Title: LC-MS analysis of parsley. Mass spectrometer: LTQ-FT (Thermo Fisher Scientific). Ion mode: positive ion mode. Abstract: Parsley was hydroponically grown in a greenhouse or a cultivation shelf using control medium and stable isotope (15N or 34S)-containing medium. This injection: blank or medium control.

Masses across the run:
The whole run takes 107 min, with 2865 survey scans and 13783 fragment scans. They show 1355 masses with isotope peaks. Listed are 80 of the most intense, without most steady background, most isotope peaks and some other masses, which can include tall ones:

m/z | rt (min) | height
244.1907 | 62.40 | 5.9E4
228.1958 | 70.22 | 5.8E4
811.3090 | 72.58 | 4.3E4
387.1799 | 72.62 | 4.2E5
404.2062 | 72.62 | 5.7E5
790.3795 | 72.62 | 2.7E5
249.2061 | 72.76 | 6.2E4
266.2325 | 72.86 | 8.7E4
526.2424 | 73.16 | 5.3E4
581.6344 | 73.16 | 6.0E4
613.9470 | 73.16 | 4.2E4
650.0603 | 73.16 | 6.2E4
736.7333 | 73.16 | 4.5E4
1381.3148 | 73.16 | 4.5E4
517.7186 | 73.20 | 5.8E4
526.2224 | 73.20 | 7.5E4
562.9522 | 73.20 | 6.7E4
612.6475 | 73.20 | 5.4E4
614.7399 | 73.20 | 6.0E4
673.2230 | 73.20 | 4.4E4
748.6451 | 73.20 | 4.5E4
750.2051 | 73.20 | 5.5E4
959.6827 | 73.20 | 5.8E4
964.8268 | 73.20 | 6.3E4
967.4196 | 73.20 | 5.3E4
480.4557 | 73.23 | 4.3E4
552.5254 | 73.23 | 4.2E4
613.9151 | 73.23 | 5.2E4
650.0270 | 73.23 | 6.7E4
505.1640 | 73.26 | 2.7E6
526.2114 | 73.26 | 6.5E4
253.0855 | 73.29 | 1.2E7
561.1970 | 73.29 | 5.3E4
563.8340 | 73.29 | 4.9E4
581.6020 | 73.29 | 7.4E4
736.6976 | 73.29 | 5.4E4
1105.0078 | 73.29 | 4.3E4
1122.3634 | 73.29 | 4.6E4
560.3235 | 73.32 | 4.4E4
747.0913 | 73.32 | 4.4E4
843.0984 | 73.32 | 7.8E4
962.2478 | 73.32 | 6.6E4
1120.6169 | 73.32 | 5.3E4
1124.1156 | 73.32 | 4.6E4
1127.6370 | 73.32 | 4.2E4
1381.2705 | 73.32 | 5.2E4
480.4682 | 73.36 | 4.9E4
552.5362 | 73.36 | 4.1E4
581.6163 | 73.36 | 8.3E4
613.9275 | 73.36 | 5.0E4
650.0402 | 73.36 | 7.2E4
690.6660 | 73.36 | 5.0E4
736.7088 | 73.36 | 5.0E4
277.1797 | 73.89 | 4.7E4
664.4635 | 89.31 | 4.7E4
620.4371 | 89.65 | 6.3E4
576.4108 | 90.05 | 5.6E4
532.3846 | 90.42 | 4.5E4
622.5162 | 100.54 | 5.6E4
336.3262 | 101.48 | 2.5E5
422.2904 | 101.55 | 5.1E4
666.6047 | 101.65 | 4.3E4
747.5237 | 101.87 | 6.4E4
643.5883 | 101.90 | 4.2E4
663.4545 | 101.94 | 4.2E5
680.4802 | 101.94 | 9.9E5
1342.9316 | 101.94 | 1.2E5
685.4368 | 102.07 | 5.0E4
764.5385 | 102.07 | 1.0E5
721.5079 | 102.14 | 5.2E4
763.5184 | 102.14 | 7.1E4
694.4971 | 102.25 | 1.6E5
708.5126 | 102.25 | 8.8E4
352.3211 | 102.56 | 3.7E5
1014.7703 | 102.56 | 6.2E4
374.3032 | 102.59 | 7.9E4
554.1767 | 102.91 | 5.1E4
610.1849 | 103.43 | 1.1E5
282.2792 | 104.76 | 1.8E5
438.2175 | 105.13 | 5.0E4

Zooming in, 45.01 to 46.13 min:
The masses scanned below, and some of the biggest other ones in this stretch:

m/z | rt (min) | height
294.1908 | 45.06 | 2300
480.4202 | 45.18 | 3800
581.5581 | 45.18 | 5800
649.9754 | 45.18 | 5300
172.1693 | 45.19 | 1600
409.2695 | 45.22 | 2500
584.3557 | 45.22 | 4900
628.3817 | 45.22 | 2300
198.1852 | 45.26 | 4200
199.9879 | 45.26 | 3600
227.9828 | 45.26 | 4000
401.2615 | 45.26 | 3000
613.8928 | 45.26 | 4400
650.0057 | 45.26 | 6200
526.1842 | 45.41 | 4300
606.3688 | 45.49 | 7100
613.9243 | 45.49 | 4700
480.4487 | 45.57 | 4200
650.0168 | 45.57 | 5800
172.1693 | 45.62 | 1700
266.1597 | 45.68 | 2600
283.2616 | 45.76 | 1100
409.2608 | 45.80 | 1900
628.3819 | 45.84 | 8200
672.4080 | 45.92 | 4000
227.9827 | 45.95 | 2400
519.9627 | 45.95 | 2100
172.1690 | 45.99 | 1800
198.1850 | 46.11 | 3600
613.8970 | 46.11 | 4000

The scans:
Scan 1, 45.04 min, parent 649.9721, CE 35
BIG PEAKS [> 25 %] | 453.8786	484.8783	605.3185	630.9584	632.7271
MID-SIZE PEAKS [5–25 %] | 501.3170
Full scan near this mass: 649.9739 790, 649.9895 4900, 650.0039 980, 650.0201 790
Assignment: Reads as inorganic or metal-containing ion. The spectrum may be mixed.

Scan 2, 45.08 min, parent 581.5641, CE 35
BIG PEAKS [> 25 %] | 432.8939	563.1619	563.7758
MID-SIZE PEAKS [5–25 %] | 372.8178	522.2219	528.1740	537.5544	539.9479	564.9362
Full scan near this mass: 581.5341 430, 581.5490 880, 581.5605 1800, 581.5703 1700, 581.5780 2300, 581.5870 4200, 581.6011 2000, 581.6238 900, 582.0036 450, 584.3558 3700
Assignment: Reads as inorganic or metal-containing ion. The spectrum may be mixed.

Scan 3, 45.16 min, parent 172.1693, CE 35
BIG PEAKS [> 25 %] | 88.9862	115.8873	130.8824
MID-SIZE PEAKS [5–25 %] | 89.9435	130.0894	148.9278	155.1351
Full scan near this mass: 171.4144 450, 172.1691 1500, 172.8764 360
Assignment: Ion formula probably C10H22NO+. Much of the strong signal is not assigned to this ion.

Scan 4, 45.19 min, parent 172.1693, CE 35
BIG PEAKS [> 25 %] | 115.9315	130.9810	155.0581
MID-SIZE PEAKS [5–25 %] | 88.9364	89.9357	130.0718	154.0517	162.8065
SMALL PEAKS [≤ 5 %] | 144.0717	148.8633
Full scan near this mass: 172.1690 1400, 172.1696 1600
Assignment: Ion formula probably C10H22NO+. Much of the strong signal is not assigned to this ion.

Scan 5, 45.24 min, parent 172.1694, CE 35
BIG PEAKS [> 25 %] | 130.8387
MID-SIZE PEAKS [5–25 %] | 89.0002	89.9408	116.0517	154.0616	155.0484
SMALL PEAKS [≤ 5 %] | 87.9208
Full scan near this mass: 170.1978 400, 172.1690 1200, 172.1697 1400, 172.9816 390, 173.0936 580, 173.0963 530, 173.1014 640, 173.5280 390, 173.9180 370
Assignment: Ion formula probably C10H22NO+. This scan alone may not settle the call. Much of the strong signal is not assigned to this ion.

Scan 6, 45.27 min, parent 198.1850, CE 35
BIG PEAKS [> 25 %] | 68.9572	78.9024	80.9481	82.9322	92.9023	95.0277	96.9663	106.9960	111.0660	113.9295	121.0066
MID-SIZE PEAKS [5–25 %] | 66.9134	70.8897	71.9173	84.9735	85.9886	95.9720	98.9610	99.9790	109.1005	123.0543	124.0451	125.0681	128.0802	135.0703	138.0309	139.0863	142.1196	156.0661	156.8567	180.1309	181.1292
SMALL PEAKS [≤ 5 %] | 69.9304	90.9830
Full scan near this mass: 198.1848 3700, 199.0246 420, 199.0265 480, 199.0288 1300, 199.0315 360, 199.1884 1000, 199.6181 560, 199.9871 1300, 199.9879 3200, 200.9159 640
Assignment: Ion formula probably C12H24NO+. Much of the strong signal is not assigned to this ion.

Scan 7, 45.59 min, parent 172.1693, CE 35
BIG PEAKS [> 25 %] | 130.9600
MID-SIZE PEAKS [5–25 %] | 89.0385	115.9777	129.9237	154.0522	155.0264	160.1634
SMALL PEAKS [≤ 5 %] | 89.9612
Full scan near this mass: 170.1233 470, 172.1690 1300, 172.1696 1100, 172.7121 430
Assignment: Ion formula probably C10H22NO+. Much of the strong signal is not assigned to this ion. The spectrum may be mixed.

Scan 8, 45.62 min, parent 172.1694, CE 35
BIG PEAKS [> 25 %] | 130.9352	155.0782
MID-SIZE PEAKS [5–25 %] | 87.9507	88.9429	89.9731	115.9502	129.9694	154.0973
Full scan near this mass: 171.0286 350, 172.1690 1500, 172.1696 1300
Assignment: Ion formula probably C10H22NO+. Much of the strong signal is not assigned to this ion.

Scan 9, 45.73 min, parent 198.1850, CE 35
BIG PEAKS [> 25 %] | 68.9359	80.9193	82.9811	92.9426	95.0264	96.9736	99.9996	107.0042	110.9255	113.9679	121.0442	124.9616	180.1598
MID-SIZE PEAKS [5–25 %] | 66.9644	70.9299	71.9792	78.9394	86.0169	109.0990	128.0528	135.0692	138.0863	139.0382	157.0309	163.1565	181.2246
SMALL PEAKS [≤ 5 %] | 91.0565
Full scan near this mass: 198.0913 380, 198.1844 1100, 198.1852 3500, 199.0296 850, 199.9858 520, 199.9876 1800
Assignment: Ion formula probably C12H24NO+. Much of the strong signal is not assigned to this ion.

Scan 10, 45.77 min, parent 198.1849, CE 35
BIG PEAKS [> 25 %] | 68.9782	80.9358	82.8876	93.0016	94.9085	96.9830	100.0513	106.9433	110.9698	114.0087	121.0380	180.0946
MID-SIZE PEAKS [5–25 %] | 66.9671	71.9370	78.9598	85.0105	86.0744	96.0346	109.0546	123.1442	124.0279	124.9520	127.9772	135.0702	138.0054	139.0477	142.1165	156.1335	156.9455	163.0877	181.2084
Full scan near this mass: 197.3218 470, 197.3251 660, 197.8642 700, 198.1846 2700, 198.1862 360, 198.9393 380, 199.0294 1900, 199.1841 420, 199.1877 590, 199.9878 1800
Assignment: Ion formula probably C12H24NO+. Much of the strong signal is not assigned to this ion.

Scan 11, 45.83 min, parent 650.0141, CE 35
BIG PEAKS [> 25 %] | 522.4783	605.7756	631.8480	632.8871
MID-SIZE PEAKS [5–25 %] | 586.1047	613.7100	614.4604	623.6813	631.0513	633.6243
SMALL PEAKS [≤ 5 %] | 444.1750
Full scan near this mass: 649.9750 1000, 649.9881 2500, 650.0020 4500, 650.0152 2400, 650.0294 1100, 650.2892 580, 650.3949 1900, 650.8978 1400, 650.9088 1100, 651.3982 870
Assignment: Reads as inorganic or metal-containing ion. The spectrum may be mixed.

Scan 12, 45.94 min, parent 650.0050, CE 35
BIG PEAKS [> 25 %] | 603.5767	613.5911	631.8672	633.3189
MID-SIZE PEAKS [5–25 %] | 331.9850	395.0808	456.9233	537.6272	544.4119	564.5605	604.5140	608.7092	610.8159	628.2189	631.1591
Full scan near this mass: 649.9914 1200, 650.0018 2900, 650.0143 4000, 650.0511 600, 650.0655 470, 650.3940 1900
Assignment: Reads as inorganic or metal-containing ion. The spectrum may be mixed.

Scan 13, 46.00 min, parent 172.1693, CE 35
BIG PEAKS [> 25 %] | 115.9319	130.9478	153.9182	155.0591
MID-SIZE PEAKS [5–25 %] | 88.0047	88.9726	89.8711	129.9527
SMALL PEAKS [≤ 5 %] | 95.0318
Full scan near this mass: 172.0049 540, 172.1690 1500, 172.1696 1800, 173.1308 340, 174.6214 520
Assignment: Ion formula probably C10H22NO+. Much of the strong signal is not assigned to this ion. The spectrum may be mixed.

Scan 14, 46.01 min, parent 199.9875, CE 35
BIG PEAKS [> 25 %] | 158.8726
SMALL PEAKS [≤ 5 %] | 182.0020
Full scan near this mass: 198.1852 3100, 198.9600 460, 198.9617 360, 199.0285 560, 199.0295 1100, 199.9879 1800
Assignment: Reads as inorganic or metal-containing ion. This scan alone may not settle the call.

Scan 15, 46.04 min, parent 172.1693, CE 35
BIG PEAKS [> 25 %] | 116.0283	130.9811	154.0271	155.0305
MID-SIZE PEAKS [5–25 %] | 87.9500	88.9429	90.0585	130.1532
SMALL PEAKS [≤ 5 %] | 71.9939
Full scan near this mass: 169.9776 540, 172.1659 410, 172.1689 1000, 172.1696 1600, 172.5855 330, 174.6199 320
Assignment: Ion formula probably C10H22NO+. Much of the strong signal is not assigned to this ion. The spectrum may be mixed.

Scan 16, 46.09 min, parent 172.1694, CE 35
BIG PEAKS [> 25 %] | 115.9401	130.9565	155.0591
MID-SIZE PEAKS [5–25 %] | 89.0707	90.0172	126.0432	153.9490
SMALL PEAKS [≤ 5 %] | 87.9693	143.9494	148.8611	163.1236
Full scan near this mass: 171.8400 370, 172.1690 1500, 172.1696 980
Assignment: Ion formula probably C10H22NO+. Much of the strong signal is not assigned to this ion.

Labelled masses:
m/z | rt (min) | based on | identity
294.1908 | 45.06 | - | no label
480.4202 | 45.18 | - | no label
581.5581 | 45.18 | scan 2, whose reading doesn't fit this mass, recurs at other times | no label (perhaps background, or a peak's tail)
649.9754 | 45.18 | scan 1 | probably an inorganic or metal-containing ion
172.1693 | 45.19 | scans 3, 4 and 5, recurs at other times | tentatively C10H22NO+ (the spectrum may be mixed) (perhaps background, or a peak's tail)
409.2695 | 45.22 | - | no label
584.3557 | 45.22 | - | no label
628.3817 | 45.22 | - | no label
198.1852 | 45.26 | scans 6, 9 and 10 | tentatively C12H24NO+ (the spectrum may be mixed)
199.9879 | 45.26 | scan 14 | probably an inorganic or metal-containing ion
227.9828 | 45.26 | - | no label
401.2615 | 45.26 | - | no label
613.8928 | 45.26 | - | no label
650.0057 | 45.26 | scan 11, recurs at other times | probably an inorganic or metal-containing ion (perhaps background, or a peak's tail)
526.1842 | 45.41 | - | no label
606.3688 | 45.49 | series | likely an ethoxylated polymer, in a series with steps of C2H4O
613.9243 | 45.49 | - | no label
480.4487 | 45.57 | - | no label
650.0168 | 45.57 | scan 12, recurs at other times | probably an inorganic or metal-containing ion (perhaps background, or a peak's tail)
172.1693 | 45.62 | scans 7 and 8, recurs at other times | tentatively C10H22NO+ (the spectrum may be mixed) (perhaps background, or a peak's tail)
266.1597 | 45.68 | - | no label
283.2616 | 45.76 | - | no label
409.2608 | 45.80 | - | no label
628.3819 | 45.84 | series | likely an ethoxylated polymer, in a series with steps of C2H4O
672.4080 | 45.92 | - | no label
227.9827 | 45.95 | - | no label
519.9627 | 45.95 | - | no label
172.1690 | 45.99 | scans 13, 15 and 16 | tentatively C10H22NO+ (the spectrum may be mixed)
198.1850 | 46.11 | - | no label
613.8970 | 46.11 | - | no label